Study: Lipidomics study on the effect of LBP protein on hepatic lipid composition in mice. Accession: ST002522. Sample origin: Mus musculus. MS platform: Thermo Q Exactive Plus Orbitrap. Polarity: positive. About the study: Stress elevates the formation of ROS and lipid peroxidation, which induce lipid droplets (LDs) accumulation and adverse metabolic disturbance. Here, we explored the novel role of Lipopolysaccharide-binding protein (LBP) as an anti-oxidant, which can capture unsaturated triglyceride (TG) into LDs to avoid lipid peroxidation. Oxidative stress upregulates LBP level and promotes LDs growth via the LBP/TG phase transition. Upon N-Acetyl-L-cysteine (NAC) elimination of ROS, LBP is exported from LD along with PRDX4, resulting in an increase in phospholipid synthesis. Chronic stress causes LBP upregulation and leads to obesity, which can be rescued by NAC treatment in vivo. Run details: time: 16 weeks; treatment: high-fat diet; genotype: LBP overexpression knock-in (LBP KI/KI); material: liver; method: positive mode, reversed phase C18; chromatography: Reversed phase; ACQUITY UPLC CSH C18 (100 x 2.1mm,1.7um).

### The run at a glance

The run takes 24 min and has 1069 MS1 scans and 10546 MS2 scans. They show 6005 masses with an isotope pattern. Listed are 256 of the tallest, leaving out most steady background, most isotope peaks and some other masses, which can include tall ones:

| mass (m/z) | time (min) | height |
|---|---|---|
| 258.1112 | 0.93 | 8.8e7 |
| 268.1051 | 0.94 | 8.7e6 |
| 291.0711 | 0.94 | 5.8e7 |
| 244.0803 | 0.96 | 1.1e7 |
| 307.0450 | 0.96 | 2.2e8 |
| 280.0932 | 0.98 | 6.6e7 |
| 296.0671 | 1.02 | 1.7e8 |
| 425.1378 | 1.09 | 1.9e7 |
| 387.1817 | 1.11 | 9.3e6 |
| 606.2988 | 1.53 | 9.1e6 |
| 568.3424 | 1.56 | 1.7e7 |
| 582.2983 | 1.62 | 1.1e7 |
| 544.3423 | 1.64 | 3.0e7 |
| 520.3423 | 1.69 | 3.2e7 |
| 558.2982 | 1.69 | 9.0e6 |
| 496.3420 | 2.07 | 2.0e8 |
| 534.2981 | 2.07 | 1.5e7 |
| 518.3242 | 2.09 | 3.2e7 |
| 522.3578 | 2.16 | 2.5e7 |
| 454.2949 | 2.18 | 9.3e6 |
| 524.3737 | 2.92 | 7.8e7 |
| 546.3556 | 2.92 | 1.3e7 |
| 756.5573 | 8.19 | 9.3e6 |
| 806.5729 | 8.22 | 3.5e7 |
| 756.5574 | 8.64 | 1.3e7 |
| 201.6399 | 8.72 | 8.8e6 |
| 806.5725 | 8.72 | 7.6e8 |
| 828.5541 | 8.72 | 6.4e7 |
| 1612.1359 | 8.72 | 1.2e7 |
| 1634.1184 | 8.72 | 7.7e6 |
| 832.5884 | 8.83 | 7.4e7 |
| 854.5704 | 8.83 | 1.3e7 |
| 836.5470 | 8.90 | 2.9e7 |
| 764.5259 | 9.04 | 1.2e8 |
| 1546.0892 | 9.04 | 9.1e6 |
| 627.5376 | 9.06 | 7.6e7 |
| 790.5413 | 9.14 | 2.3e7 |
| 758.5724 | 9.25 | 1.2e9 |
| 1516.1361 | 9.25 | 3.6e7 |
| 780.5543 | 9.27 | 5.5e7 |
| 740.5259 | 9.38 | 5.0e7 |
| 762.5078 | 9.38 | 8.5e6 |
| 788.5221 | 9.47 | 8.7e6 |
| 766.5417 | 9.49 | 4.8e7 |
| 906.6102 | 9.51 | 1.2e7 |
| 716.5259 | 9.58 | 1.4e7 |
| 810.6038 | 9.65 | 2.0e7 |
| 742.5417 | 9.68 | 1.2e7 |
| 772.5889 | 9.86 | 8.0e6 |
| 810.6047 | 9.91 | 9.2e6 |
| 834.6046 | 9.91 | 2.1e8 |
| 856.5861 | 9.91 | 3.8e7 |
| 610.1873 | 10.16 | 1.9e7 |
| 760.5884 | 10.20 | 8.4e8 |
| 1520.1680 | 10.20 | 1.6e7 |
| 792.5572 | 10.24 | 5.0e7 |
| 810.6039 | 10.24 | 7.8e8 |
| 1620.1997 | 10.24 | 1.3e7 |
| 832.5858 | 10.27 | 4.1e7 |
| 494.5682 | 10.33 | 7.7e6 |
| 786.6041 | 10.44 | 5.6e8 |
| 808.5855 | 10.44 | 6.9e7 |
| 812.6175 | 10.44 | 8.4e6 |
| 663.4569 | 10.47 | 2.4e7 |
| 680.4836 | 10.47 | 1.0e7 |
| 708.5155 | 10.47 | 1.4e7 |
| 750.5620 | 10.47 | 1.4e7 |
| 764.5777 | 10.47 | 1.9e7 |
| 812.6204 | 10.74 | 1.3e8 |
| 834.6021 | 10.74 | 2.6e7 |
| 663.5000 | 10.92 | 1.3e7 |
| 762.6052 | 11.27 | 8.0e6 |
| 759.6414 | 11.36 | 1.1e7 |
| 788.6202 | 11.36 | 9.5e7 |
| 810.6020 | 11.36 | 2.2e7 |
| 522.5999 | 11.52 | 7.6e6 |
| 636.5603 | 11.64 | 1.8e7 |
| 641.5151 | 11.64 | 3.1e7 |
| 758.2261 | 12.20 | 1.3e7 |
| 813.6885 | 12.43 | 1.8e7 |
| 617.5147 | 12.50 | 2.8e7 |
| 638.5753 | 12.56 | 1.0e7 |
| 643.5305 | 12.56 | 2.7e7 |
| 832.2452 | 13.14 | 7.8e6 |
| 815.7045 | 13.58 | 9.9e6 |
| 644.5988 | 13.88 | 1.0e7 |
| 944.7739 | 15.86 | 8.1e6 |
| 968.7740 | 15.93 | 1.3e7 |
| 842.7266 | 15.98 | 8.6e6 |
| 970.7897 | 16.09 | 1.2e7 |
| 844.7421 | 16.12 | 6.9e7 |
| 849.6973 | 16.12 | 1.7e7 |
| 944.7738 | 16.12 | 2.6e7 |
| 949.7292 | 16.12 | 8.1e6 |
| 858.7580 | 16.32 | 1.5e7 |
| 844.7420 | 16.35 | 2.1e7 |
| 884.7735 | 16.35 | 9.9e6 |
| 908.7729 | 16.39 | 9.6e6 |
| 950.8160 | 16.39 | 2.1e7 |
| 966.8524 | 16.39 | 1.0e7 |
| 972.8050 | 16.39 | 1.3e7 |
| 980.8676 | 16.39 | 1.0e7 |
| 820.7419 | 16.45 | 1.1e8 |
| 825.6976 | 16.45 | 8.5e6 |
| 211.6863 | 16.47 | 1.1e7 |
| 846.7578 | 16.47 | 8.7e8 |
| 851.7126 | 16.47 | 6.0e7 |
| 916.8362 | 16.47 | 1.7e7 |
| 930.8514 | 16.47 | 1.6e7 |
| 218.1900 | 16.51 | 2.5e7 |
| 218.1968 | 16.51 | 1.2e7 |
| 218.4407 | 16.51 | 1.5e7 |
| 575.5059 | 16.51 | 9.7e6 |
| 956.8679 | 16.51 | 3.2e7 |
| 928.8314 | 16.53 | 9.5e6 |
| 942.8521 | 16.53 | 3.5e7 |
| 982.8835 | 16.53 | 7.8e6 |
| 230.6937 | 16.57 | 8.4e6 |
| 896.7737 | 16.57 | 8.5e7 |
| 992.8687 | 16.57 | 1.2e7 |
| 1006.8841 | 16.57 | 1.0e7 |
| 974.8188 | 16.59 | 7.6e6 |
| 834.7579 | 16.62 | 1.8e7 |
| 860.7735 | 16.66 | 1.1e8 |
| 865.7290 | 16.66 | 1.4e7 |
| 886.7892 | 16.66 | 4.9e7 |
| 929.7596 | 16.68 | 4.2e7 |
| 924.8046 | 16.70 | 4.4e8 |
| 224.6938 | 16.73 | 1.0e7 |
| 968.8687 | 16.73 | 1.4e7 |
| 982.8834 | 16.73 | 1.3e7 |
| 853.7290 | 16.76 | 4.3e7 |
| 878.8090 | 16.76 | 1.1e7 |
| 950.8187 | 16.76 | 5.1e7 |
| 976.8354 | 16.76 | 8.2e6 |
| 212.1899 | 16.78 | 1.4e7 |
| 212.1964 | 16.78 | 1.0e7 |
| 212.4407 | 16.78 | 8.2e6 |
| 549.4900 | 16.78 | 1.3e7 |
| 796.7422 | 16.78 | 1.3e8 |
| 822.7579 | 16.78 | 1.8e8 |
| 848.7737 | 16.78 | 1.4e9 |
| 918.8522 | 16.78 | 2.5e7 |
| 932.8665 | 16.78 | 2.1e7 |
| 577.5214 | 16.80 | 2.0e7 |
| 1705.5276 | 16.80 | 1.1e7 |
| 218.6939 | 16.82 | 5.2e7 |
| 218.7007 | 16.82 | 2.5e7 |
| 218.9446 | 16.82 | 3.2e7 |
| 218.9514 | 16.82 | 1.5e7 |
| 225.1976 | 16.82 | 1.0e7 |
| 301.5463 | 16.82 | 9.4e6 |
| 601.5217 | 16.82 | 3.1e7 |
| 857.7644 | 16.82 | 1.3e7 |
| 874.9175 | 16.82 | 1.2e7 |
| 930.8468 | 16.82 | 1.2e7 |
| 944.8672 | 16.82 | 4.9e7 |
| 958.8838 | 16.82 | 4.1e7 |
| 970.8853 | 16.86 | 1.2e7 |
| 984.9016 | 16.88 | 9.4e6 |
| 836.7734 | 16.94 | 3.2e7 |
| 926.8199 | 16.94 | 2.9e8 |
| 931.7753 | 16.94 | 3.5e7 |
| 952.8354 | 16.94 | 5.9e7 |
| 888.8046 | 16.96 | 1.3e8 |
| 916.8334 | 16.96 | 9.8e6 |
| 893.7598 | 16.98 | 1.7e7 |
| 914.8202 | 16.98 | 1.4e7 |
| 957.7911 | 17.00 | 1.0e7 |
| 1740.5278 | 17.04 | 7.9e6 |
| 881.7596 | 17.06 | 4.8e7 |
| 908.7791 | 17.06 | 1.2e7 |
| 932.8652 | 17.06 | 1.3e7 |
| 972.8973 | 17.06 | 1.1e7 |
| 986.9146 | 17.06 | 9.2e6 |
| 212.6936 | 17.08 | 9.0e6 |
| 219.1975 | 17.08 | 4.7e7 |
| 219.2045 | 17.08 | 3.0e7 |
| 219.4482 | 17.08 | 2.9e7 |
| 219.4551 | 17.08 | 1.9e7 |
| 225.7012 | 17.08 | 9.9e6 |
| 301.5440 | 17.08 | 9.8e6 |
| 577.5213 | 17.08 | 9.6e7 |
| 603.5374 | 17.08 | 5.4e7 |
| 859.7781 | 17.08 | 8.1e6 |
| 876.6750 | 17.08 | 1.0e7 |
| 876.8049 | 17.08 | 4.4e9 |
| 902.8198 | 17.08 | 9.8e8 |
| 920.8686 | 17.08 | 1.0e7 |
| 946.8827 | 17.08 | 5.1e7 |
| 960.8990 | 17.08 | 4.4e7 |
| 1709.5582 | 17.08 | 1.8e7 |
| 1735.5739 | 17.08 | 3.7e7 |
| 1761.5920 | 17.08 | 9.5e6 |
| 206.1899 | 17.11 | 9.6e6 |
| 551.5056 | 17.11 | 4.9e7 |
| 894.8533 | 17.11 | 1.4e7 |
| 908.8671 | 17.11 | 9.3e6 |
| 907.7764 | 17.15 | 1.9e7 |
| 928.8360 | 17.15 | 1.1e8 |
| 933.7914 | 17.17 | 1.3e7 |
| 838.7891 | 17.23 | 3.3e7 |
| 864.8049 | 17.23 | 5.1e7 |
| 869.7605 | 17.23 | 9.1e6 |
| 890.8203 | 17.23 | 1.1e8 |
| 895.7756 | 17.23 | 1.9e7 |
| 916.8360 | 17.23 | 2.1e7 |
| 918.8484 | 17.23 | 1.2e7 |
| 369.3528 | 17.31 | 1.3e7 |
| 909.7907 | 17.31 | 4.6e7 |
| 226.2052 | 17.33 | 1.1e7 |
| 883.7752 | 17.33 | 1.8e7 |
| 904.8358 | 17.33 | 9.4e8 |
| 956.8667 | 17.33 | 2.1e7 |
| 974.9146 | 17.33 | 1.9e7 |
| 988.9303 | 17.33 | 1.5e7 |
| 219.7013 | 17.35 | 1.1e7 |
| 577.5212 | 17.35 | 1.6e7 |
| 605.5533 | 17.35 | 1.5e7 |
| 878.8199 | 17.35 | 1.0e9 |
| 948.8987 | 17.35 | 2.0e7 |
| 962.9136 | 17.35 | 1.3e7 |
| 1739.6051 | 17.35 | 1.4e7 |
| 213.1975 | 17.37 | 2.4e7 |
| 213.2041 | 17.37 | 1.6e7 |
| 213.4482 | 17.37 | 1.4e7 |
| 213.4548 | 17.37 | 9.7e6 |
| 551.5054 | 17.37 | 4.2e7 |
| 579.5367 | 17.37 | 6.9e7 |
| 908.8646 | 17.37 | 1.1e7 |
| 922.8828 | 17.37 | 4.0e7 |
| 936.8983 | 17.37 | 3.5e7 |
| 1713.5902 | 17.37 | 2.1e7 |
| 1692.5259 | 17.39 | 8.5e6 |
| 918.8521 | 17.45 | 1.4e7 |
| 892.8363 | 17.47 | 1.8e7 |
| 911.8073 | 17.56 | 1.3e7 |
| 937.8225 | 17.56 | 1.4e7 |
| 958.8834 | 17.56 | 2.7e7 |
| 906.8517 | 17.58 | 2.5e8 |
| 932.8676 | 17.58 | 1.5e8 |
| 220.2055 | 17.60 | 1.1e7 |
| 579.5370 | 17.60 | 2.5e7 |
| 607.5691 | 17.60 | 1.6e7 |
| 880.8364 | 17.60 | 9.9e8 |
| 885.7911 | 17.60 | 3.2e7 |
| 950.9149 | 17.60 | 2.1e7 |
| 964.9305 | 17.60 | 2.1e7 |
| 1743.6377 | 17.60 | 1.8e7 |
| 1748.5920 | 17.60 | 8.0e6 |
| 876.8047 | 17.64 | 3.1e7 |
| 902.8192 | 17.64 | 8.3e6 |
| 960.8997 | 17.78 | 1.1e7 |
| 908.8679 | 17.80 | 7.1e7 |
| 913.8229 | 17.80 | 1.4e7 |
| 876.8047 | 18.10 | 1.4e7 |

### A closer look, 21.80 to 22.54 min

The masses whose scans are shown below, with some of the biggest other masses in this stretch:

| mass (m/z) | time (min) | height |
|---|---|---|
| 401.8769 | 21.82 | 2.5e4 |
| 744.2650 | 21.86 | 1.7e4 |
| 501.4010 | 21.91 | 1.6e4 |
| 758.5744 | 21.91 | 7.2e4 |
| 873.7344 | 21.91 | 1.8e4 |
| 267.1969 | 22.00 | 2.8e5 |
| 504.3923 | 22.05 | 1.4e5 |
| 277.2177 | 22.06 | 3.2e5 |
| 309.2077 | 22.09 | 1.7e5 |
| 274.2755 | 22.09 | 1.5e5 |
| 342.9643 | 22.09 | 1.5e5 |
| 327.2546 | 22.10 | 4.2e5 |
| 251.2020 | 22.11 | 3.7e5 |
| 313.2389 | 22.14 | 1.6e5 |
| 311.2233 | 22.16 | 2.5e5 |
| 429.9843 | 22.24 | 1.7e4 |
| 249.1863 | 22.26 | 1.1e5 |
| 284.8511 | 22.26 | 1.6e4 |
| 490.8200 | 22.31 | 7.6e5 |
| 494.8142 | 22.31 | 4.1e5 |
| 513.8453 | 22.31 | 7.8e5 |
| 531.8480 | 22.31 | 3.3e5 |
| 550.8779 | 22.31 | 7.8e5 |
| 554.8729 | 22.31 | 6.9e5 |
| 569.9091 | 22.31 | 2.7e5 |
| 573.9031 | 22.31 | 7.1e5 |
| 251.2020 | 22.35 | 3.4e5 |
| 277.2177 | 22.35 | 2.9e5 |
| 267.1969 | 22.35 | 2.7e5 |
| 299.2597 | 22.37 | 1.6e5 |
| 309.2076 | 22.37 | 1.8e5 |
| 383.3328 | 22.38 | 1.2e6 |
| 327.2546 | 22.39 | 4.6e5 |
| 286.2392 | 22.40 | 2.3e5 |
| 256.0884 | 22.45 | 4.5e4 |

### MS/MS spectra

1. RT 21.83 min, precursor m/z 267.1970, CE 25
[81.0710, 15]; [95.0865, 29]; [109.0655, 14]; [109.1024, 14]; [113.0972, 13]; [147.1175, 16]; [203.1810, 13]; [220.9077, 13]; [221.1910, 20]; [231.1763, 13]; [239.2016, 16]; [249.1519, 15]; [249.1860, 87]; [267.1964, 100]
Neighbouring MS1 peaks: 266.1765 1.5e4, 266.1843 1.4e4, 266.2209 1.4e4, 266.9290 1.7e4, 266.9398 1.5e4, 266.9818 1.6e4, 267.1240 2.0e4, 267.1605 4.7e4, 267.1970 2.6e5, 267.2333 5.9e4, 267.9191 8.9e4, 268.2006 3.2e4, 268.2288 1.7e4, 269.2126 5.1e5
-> Ion formula C16H27O3+; adduct and structure open.
Assigned peaks:
- 81.0710 C6H9+
- 95.0865 C7H11+
- 109.0655 C7H9O+
- 109.1024 C8H13+
- 113.0972 C7H13O+
- 147.1175 C11H15+
- 203.1810 C15H23+ loss of CH2O2 + H2O
- 221.1910 C15H25O+ loss of CH2O2
- 231.1763 C16H23O+ loss of 2 H2O
- 239.2016 C15H27O2+ loss of CO
- 249.1860 C16H25O2+ loss of H2O
- 267.1964 C16H27O3+ precursor

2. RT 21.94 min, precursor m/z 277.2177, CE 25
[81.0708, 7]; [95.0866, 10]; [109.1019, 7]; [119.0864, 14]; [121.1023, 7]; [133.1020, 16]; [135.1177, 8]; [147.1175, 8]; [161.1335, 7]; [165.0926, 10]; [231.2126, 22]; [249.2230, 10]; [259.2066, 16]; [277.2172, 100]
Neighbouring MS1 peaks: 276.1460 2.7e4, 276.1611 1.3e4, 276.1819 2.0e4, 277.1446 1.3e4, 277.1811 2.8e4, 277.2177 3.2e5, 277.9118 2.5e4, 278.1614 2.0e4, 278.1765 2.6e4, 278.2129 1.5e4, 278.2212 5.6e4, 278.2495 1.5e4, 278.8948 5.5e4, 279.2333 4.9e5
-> Ion formula C18H29O2+; adduct and structure open.
Assigned peaks:
- 81.0708 C6H9+
- 95.0866 C7H11+
- 109.1019 C8H13+
- 119.0864 C9H11+
- 121.1023 C9H13+
- 133.1020 C10H13+
- 135.1177 C10H15+
- 147.1175 C11H15+
- 161.1335 C12H17+
- 165.0926 C10H13O2+
- 231.2126 C17H27+ loss of CH2O2
- 249.2230 C17H29O+ loss of CO
- 277.2172 C18H29O2+ precursor

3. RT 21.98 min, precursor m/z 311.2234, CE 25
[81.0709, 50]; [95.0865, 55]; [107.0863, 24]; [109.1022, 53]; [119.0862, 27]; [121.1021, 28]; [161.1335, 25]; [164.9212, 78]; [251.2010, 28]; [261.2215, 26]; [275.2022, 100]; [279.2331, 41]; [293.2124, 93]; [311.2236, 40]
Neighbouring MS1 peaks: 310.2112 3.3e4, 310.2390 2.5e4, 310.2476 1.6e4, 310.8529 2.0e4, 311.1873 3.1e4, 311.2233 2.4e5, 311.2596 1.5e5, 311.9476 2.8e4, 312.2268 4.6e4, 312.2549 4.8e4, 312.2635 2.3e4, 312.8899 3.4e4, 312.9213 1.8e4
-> Ion formula C18H31O4+; adduct and structure open.
Assigned peaks:
- 81.0709 C6H9+
- 95.0865 C7H11+
- 107.0863 C8H11+
- 109.1022 C8H13+
- 119.0862 C9H11+
- 121.1021 C9H13+
- 161.1335 C12H17+
- 275.2022 C18H27O2+ loss of 2 H2O
- 293.2124 C18H29O3+ loss of H2O
- 311.2236 C18H31O4+ precursor

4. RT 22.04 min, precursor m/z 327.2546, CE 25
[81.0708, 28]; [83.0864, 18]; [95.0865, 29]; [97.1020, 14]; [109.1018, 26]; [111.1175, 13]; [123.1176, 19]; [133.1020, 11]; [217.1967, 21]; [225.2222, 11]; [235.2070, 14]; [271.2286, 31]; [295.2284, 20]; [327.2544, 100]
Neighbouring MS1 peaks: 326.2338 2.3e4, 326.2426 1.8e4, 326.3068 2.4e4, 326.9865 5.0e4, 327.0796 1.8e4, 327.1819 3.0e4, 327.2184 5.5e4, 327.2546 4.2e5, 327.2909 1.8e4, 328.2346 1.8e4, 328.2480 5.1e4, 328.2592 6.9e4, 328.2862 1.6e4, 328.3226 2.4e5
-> Ion formula C19H35O4+; adduct and structure open.
Assigned peaks:
- 81.0708 C6H9+
- 83.0864 C6H11+
- 95.0865 C7H11+
- 97.1020 C7H13+
- 109.1018 C8H13+
- 111.1175 C8H15+
- 123.1176 C9H15+
- 133.1020 C10H13+
- 217.1967 C16H25+
- 225.2222 C15H29O+
- 235.2070 C16H27O+ loss of C3H8O3
- 271.2286 C16H31O3+ loss of C3H4O
- 295.2284 C18H31O3+ loss of CH4O
- 327.2544 C19H35O4+ precursor

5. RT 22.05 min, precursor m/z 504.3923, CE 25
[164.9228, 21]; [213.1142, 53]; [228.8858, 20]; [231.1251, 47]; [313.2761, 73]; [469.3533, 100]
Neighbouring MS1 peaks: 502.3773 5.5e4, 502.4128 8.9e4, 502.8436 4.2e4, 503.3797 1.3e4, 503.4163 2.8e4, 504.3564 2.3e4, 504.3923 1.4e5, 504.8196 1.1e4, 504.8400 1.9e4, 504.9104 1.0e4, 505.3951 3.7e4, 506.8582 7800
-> Ion formula C27H54NO7+; adduct and structure open.
Assigned peaks:
- 213.1142 C11H17O4+
- 231.1251 C11H19O5+
- 313.2761 C19H37O3+

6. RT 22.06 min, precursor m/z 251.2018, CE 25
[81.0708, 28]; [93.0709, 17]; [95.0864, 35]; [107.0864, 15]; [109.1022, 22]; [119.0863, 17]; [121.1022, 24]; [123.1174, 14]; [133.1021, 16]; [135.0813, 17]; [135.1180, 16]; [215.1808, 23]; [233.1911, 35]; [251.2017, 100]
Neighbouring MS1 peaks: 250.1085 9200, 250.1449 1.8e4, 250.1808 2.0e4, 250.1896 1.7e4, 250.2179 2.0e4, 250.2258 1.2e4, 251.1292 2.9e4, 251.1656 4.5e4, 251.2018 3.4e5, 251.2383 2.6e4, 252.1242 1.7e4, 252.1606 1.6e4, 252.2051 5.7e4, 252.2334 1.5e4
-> Ion formula C16H27O2+; adduct and structure open.
Assigned peaks:
- 81.0708 C6H9+
- 93.0709 C7H9+
- 95.0864 C7H11+
- 107.0864 C8H11+
- 109.1022 C8H13+
- 119.0863 C9H11+
- 121.1022 C9H13+
- 123.1174 C9H15+
- 133.1021 C10H13+
- 135.0813 C9H11O+
- 135.1180 C10H15+
- 215.1808 C16H23+ loss of 2 H2O
- 233.1911 C16H25O+ loss of H2O
- 251.2017 C16H27O2+ precursor

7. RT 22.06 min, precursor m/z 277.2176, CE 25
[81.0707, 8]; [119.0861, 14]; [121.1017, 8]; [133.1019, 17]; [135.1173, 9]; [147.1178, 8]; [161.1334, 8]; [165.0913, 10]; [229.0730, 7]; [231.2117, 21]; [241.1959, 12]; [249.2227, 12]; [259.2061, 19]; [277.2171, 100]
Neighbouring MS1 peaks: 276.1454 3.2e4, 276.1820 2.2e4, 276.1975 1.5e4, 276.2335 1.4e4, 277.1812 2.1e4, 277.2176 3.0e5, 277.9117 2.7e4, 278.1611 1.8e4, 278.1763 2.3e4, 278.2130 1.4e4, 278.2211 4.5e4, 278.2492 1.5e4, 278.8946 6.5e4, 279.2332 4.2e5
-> Ion formula C18H29O2+; adduct and structure open.
Assigned peaks:
- 81.0707 C6H9+
- 119.0861 C9H11+
- 121.1017 C9H13+
- 133.1019 C10H13+
- 135.1173 C10H15+
- 147.1178 C11H15+
- 161.1334 C12H17+
- 231.2117 C17H27+ loss of CH2O2
- 249.2227 C17H29O+ loss of CO
- 277.2171 C18H29O2+ precursor

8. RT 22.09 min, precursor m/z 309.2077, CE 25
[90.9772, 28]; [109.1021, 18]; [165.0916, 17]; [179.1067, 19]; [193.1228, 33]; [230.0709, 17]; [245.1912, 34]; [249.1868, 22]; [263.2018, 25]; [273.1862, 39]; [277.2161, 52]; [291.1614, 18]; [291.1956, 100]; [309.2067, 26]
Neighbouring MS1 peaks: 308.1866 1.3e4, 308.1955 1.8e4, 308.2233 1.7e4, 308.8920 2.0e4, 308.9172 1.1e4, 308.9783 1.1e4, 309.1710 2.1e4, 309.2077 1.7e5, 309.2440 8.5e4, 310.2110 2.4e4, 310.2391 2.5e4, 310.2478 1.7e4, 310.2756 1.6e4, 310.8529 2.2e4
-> Ion formula C18H29O4+; adduct and structure open. Another ion of the same compound would help confirm this. The spectrum may be mixed.

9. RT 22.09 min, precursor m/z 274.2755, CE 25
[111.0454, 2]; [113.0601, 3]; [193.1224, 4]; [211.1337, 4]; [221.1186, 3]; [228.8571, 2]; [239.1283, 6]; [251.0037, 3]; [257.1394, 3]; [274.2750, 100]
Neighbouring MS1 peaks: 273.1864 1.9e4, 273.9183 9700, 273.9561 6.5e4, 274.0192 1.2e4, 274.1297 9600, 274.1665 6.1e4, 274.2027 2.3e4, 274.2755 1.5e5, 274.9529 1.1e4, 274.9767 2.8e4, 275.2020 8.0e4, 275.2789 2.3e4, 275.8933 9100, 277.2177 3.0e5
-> Best ion formula, uncertain: C16H36NO2+. The spectrum may be mixed.

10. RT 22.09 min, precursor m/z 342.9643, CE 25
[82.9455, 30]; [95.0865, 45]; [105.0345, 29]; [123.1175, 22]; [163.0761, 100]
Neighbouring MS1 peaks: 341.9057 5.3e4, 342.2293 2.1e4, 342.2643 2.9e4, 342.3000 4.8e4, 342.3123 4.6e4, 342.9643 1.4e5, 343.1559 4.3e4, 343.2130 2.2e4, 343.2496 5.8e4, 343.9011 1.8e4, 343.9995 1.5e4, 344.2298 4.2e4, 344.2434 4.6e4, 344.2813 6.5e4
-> Fragments with one fitting formula: 123.1175 C9H15+, 95.0865 C7H11+. The spectrum may be mixed.

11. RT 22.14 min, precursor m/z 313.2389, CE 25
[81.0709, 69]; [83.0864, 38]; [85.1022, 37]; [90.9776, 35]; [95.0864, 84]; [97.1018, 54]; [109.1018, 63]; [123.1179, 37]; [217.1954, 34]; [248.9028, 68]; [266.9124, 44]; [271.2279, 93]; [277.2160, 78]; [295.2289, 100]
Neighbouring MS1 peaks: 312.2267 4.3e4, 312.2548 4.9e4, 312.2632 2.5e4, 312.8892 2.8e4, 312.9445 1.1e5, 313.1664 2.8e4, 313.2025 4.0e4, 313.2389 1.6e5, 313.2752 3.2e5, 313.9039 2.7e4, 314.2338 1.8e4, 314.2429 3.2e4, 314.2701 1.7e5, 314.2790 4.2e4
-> Ion formula C18H33O4+; adduct and structure open.
Assigned peaks:
- 81.0709 C6H9+
- 83.0864 C6H11+
- 85.1022 C6H13+
- 95.0864 C7H11+
- 97.1018 C7H13+
- 109.1018 C8H13+
- 123.1179 C9H15+
- 295.2289 C18H31O3+ loss of H2O

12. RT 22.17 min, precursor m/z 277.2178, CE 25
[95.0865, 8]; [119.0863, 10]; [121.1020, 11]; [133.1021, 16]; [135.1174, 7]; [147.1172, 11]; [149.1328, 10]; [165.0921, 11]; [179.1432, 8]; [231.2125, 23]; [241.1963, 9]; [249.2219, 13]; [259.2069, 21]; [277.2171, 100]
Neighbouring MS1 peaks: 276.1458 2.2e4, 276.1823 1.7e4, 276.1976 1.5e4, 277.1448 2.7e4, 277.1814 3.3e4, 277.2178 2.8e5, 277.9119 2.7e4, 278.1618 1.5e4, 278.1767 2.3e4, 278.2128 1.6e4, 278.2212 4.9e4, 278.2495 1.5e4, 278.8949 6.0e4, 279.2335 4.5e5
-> Ion formula C18H29O2+; adduct and structure open.
Assigned peaks:
- 95.0865 C7H11+
- 119.0863 C9H11+
- 121.1020 C9H13+
- 133.1021 C10H13+
- 135.1174 C10H15+
- 147.1172 C11H15+
- 149.1328 C11H17+
- 165.0921 C10H13O2+
- 231.2125 C17H27+ loss of CH2O2
- 241.1963 C18H25+ loss of 2 H2O
- 259.2069 C18H27O+ loss of H2O
- 277.2171 C18H29O2+ precursor

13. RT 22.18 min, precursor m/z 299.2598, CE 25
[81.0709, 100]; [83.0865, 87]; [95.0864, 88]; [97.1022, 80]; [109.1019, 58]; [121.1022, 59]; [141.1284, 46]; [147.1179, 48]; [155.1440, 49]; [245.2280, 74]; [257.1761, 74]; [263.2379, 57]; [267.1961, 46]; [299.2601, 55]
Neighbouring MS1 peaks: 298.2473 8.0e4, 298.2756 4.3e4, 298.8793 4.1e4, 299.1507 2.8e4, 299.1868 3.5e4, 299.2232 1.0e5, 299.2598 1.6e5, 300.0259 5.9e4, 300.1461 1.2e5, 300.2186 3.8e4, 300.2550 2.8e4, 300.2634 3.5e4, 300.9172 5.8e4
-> Ion formula C18H35O3+; adduct and structure open.
Possible structures (probability):
- FA 18:1+1O, CCCCCCCCC1OC1CCCCCCCC(=O)O as [M+H]+: 0.20
- 9,10-Dihydroxystearic acid, CCCCCCCCC(O)C(O)CCCCCCCC(=O)O as [M+H-H2O]+: 0.03
- not listed: 0.77
Assigned peaks:
- 81.0709 C6H9+
- 83.0865 C6H11+
- 95.0864 C7H11+
- 97.1022 C7H13+
- 109.1019 C8H13+
- 121.1022 C9H13+
- 141.1284 C9H17O+
- 147.1179 C11H15+
- 155.1440 C10H19O+
- 245.2280 C18H29+ loss of 3 H2O
- 299.2601 C18H35O3+ precursor

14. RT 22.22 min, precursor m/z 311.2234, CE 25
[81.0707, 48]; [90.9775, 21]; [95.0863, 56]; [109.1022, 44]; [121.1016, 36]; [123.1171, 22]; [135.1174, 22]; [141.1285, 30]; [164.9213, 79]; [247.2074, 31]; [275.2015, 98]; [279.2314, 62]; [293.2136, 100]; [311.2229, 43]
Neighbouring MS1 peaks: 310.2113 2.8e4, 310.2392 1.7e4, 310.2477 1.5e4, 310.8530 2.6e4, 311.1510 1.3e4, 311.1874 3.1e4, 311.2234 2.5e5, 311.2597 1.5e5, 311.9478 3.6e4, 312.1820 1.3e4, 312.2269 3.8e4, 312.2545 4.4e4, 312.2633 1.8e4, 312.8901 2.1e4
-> Ion formula C18H31O4+; adduct and structure open.
Assigned peaks:
- 81.0707 C6H9+
- 95.0863 C7H11+
- 109.1022 C8H13+
- 121.1016 C9H13+
- 123.1171 C9H15+
- 135.1174 C10H15+
- 141.1285 C9H17O+
- 247.2074 C17H27O+ loss of CH2O2 + H2O
- 293.2136 C18H29O3+ loss of H2O
- 311.2229 C18H31O4+ precursor

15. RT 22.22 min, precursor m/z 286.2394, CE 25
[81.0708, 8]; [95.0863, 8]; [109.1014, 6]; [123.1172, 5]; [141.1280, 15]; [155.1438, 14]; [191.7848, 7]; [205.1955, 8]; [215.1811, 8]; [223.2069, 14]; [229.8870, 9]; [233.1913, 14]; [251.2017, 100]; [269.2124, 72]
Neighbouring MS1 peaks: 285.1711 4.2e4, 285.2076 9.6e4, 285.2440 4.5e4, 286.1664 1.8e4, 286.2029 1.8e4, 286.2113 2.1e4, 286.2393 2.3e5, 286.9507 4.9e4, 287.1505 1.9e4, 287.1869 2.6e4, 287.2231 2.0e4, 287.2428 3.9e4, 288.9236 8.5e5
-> C16H32NO3+; most likely C16H28O3 as [M+NH4]+. No structure assigned.
Assigned peaks:
- 81.0708 C6H9+
- 95.0863 C7H11+
- 109.1014 C8H13+
- 123.1172 C9H15+
- 141.1280 C9H17O+
- 155.1438 C10H19O+
- 215.1811 C16H23+
- 223.2069 C15H27O+ loss of CH5NO2
- 233.1913 C16H25O+ loss of 2 H2O + NH3
- 251.2017 C16H27O2+ loss of H2O + NH3
- 269.2124 C16H29O3+ loss of NH3

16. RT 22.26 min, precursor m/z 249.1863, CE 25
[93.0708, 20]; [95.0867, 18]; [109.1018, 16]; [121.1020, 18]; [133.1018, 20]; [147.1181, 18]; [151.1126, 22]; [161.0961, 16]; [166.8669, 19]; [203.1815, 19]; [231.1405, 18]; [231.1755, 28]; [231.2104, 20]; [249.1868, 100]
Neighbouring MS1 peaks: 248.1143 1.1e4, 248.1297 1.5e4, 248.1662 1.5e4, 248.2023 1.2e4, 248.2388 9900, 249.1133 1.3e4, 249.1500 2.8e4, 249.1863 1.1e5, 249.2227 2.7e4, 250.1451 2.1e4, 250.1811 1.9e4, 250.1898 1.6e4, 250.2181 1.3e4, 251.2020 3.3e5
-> Ion formula C16H25O2+; adduct and structure open.
Assigned peaks:
- 93.0708 C7H9+
- 95.0867 C7H11+
- 109.1018 C8H13+
- 121.1020 C9H13+
- 133.1018 C10H13+
- 147.1181 C11H15+
- 151.1126 C10H15O+ loss of C6H10O
- 203.1815 C15H23+ loss of CH2O2
- 231.1755 C16H23O+ loss of H2O
- 249.1868 C16H25O2+ precursor

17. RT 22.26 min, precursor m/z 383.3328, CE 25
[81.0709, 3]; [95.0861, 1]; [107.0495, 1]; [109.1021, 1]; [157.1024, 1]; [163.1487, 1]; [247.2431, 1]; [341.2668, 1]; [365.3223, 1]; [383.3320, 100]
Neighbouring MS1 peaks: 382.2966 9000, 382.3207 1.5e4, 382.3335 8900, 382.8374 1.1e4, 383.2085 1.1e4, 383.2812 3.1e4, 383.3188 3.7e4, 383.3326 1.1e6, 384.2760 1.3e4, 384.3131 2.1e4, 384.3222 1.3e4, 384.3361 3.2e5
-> Ion formula C27H43O+; adduct and structure open.
Assigned peaks:
- 81.0709 C6H9+
- 95.0861 C7H11+
- 107.0495 C7H7O+
- 109.1021 C8H13+
- 157.1024 C12H13+
- 163.1487 C12H19+
- 247.2431 C18H31+
- 365.3223 C27H41+ loss of H2O
- 383.3320 C27H43O+ precursor

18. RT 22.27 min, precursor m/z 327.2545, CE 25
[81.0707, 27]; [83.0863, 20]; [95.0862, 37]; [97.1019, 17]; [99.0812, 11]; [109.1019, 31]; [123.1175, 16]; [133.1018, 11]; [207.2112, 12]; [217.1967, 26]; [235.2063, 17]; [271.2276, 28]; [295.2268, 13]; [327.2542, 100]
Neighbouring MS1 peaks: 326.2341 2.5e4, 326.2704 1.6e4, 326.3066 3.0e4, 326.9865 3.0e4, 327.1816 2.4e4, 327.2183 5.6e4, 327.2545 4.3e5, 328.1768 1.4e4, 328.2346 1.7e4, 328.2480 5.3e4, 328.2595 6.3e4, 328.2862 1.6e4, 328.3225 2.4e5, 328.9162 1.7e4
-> Ion formula C19H35O4+; adduct and structure open.
Assigned peaks:
- 81.0707 C6H9+
- 83.0863 C6H11+
- 95.0862 C7H11+
- 97.1019 C7H13+
- 99.0812 C6H11O+
- 109.1019 C8H13+
- 123.1175 C9H15+
- 133.1018 C10H13+
- 217.1967 C16H25+
- 327.2542 C19H35O4+ precursor

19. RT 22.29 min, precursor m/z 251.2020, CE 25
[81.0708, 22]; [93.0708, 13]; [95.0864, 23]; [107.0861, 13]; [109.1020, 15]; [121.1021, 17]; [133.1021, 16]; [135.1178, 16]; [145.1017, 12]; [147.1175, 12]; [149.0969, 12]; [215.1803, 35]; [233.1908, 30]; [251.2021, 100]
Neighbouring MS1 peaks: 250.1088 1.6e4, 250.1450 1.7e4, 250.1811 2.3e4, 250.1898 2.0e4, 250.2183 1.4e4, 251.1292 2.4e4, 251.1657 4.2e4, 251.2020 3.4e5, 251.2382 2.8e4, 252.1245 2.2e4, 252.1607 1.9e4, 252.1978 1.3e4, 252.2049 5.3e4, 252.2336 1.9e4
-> Ion formula C16H27O2+; adduct and structure open.
Assigned peaks:
- 81.0708 C6H9+
- 93.0708 C7H9+
- 95.0864 C7H11+
- 107.0861 C8H11+
- 109.1020 C8H13+
- 121.1021 C9H13+
- 133.1021 C10H13+
- 135.1178 C10H15+
- 147.1175 C11H15+
- 149.0969 C10H13O+
- 215.1803 C16H23+ loss of 2 H2O
- 251.2021 C16H27O2+ precursor

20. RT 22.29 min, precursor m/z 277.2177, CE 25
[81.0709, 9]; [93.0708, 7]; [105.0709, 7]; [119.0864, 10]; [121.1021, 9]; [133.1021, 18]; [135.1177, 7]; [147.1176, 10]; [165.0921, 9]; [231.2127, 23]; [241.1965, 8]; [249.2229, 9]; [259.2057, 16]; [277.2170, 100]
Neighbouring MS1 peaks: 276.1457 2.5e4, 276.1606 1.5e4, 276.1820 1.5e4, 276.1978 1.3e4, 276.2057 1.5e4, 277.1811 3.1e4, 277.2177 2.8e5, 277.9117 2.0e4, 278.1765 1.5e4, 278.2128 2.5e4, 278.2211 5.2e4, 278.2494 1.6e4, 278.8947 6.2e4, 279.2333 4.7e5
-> Ion formula C18H29O2+; adduct and structure open.
Assigned peaks:
- 81.0709 C6H9+
- 93.0708 C7H9+
- 105.0709 C8H9+
- 119.0864 C9H11+
- 121.1021 C9H13+
- 133.1021 C10H13+
- 135.1177 C10H15+
- 147.1176 C11H15+
- 165.0921 C10H13O2+
- 231.2127 C17H27+ loss of CH2O2
- 241.1965 C18H25+ loss of 2 H2O
- 249.2229 C17H29O+ loss of CO
- 277.2170 C18H29O2+ precursor

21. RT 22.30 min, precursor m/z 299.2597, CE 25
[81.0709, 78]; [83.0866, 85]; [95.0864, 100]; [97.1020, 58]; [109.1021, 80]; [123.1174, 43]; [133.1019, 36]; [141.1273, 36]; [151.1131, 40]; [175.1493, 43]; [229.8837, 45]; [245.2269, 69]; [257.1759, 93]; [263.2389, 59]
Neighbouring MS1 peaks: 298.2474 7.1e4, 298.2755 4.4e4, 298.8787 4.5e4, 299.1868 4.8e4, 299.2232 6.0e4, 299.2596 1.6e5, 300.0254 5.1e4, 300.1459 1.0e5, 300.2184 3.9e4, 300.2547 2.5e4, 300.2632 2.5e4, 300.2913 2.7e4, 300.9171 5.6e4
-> Ion formula C18H35O3+; adduct and structure open.
Possible structures for C18H34O3 [M+H]+ (probability):
- FA 18:1+1O, CCCCCCCCC1OC1CCCCCCCC(=O)O: 0.12
- not listed: 0.88
Assigned peaks:
- 81.0709 C6H9+
- 83.0866 C6H11+
- 95.0864 C7H11+
- 97.1020 C7H13+
- 109.1021 C8H13+
- 123.1174 C9H15+
- 133.1019 C10H13+
- 151.1131 C10H15O+
- 263.2389 C18H31O+ loss of 2 H2O

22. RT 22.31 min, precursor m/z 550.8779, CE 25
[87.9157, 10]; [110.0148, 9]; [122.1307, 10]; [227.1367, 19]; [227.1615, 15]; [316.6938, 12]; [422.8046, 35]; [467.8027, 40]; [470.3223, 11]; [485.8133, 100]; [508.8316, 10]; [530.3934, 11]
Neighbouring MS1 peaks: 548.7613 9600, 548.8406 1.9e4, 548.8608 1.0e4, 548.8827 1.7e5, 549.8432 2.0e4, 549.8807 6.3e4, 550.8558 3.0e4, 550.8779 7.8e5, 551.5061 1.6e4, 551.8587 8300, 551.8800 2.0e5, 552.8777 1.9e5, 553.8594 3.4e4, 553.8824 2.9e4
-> Reads as inorganic or metal-containing ion.

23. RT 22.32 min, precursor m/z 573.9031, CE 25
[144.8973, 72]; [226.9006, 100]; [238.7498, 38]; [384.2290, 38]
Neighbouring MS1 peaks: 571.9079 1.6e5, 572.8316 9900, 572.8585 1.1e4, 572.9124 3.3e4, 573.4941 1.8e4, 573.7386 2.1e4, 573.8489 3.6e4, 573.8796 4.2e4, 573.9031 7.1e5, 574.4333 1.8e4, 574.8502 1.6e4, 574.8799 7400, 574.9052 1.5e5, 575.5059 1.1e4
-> Reads as inorganic or metal-containing ion.

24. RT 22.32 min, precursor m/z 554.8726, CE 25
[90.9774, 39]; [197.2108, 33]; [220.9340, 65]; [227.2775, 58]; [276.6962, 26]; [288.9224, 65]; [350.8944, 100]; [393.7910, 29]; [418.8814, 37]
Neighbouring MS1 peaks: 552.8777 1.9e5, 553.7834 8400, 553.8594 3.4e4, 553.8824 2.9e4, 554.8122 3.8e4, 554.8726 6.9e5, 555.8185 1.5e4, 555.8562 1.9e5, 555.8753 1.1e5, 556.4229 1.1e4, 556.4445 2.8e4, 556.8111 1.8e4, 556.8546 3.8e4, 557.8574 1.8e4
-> Reads as inorganic or metal-containing ion.

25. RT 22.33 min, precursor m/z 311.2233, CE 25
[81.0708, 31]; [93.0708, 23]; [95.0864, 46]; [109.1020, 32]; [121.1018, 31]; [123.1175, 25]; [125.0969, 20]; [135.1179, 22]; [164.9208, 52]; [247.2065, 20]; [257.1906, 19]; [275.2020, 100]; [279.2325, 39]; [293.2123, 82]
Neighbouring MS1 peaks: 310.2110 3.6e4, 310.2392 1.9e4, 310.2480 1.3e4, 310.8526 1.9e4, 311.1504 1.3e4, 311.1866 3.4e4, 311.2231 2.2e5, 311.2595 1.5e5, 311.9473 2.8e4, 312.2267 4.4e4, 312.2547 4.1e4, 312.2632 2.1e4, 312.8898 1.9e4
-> Ion formula C18H31O4+; adduct and structure open.
Assigned peaks:
- 81.0708 C6H9+
- 93.0708 C7H9+
- 95.0864 C7H11+
- 109.1020 C8H13+
- 121.1018 C9H13+
- 123.1175 C9H15+
- 125.0969 C8H13O+
- 135.1179 C10H15+
- 275.2020 C18H27O2+ loss of 2 H2O

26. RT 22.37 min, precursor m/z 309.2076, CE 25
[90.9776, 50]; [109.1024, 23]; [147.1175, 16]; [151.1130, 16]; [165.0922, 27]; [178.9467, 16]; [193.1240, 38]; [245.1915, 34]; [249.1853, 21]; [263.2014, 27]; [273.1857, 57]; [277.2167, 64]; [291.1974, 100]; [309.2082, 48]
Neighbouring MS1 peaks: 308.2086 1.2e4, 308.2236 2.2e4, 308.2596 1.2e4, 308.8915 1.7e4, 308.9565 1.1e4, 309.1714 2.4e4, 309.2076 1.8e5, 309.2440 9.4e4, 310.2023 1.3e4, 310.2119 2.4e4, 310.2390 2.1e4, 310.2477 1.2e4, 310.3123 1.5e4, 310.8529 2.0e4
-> Ion formula C18H29O4+; adduct and structure open.
Assigned peaks:
- 109.1024 C8H13+
- 147.1175 C11H15+
- 151.1130 C10H15O+
- 165.0922 C10H13O2+
- 193.1240 C12H17O2+
- 245.1915 C17H25O+ loss of CH2O2 + H2O
- 291.1974 C18H27O3+ loss of H2O
- 309.2082 C18H29O4+ precursor

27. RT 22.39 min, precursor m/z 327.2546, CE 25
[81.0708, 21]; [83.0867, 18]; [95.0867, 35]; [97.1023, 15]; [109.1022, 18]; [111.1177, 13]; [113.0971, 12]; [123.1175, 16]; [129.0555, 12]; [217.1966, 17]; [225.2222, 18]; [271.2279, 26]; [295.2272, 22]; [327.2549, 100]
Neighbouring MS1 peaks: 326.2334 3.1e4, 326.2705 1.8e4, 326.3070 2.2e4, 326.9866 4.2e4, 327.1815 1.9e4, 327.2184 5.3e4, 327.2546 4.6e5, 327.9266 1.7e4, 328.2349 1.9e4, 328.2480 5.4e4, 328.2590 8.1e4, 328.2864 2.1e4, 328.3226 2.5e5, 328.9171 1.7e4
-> Ion formula C19H35O4+; adduct and structure open.
Assigned peaks:
- 81.0708 C6H9+
- 83.0867 C6H11+
- 95.0867 C7H11+
- 97.1023 C7H13+
- 109.1022 C8H13+
- 111.1177 C8H15+
- 113.0971 C7H13O+
- 123.1175 C9H15+
- 129.0555 C6H9O3+
- 217.1966 C16H25+
- 225.2222 C15H29O+
- 271.2279 C16H31O3+ loss of C3H4O
- 327.2549 C19H35O4+ precursor

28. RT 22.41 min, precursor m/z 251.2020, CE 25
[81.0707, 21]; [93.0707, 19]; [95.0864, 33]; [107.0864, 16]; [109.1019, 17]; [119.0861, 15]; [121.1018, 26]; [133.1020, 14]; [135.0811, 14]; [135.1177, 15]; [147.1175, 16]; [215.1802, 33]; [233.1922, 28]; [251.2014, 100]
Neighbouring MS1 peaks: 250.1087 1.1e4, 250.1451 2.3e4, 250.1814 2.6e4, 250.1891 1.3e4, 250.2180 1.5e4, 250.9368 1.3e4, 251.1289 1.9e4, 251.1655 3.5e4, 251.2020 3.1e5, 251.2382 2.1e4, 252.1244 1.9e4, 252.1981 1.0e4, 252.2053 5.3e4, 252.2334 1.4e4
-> Ion formula C16H27O2+; adduct and structure open.
Assigned peaks:
- 81.0707 C6H9+
- 93.0707 C7H9+
- 95.0864 C7H11+
- 107.0864 C8H11+
- 109.1019 C8H13+
- 119.0861 C9H11+
- 121.1018 C9H13+
- 133.1020 C10H13+
- 135.0811 C9H11O+
- 135.1177 C10H15+
- 147.1175 C11H15+
- 233.1922 C16H25O+ loss of H2O
- 251.2014 C16H27O2+ precursor

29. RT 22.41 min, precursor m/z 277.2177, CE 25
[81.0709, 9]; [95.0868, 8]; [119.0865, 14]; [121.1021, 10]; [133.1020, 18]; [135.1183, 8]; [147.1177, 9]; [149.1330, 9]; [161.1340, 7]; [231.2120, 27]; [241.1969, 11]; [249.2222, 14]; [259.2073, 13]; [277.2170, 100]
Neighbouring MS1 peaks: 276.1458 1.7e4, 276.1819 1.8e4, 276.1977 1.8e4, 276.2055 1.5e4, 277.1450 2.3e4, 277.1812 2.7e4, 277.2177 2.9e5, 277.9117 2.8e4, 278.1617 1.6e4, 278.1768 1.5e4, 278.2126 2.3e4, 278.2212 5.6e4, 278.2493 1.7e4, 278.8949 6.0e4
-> Ion formula C18H29O2+; adduct and structure open.
Assigned peaks:
- 81.0709 C6H9+
- 95.0868 C7H11+
- 119.0865 C9H11+
- 121.1021 C9H13+
- 133.1020 C10H13+
- 135.1183 C10H15+
- 147.1177 C11H15+
- 149.1330 C11H17+
- 161.1340 C12H17+
- 231.2120 C17H27+ loss of CH2O2
- 241.1969 C18H25+ loss of 2 H2O
- 259.2073 C18H27O+ loss of H2O
- 277.2170 C18H29O2+ precursor

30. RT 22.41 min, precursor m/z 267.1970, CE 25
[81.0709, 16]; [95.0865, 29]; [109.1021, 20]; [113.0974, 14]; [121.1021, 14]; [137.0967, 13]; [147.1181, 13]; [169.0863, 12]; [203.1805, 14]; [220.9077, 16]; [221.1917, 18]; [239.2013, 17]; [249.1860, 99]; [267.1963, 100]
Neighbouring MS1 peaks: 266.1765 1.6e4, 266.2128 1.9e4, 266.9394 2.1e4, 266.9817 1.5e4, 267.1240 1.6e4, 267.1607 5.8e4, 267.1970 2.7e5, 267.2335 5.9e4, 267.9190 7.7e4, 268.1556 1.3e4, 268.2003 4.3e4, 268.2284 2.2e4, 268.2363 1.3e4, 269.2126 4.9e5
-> Level 3: related to FA 18:2;O, with -C2H6 (-30.0470 Da). Ion C16H27O3+, neutral C16H26O3. The scaffold is a hypothesis.
Assigned peaks:
- 81.0709 C6H9+
- 95.0865 C7H11+
- 109.1021 C8H13+
- 121.1021 C9H13+
- 137.0967 C9H13O+
- 147.1181 C11H15+
- 203.1805 C15H23+ loss of CH2O2 + H2O
- 221.1917 C15H25O+ loss of CH2O2
- 249.1860 C16H25O2+ loss of H2O
- 267.1963 C16H27O3+ precursor

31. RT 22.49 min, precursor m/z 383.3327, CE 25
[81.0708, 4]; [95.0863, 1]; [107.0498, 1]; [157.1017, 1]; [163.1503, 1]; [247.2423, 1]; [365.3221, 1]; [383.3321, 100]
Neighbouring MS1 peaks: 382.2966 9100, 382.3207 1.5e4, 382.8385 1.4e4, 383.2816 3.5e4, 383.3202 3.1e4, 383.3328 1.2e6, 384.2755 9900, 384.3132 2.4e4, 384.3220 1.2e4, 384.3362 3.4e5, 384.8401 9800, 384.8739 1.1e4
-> Ion formula C27H43O+; adduct and structure open. Likely class: Steroids and steroid derivatives.
Assigned peaks:
- 81.0708 C6H9+
- 95.0863 C7H11+
- 107.0498 C7H7O+
- 157.1017 C12H13+
- 163.1503 C12H19+
- 365.3221 C27H41+ loss of H2O
- 383.3321 C27H43O+ precursor

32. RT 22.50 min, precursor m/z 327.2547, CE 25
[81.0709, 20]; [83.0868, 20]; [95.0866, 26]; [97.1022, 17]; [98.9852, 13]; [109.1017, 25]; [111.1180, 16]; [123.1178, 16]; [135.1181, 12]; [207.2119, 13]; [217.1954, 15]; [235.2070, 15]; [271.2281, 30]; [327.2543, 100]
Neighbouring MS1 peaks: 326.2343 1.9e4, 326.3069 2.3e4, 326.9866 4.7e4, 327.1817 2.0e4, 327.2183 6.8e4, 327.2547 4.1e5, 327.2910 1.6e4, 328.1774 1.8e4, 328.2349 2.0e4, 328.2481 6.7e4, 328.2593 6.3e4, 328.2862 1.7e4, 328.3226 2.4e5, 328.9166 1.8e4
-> Ion formula C19H35O4+; adduct and structure open.
Assigned peaks:
- 81.0709 C6H9+
- 83.0868 C6H11+
- 95.0866 C7H11+
- 97.1022 C7H13+
- 109.1017 C8H13+
- 111.1180 C8H15+
- 123.1178 C9H15+
- 135.1181 C10H15+
- 207.2119 C15H27+
- 235.2070 C16H27O+ loss of C3H8O3
- 271.2281 C16H31O3+ loss of C3H4O
- 327.2543 C19H35O4+ precursor

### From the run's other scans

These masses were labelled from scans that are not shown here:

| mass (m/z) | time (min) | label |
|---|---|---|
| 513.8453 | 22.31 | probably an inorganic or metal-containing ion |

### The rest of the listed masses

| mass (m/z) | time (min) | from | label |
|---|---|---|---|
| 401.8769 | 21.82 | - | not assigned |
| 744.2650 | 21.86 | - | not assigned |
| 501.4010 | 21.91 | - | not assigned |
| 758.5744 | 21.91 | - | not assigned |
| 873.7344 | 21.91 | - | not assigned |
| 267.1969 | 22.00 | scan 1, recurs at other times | C16H27O3+ (perhaps background, or a peak's tail) |
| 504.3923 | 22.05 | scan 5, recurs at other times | C27H54NO7+ (perhaps background, or a peak's tail) |
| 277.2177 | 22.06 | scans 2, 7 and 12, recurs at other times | C18H29O2+ (perhaps background, or a peak's tail) |
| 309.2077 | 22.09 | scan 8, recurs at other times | probably C18H29O4+ (the spectrum may be mixed) (perhaps background, or a peak's tail) |
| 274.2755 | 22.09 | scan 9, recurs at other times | tentatively C16H36NO2+ (the spectrum may be mixed) (perhaps background, or a peak's tail) |
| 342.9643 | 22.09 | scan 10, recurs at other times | not assigned (perhaps background, or a peak's tail) |
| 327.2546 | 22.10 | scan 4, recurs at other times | C19H35O4+ (perhaps background, or a peak's tail) |
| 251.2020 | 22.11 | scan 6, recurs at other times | C16H27O2+ (perhaps background, or a peak's tail) |
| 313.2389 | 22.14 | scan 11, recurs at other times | C18H33O4+ (perhaps background, or a peak's tail) |
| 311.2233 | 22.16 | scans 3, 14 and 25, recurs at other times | C18H31O4+ (perhaps background, or a peak's tail) |
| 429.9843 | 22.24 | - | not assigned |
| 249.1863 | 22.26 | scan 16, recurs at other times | C16H25O2+ (perhaps background, or a peak's tail) |
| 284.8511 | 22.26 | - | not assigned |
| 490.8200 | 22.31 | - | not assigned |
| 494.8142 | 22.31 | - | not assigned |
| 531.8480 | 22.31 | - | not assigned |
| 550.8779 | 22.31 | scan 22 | probably an inorganic or metal-containing ion |
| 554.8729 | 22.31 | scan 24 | probably an inorganic or metal-containing ion |
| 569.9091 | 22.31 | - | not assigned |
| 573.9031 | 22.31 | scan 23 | probably an inorganic or metal-containing ion |
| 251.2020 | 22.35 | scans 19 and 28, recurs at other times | C16H27O2+ (perhaps background, or a peak's tail) |
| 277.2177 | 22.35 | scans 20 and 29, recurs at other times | C18H29O2+ (perhaps background, or a peak's tail) |
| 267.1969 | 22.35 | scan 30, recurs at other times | C16H27O3+ (perhaps background, or a peak's tail) |
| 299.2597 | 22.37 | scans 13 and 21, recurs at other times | C18H35O3+ (perhaps background, or a peak's tail) |
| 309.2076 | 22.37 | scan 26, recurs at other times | C18H29O4+ (perhaps background, or a peak's tail) |
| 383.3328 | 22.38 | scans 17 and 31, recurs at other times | C27H43O+ (perhaps background, or a peak's tail) |
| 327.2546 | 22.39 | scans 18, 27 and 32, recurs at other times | C19H35O4+ (perhaps background, or a peak's tail) |
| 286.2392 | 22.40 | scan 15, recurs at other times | probably C16H28O3 [M+NH4]+ (perhaps background, or a peak's tail) |
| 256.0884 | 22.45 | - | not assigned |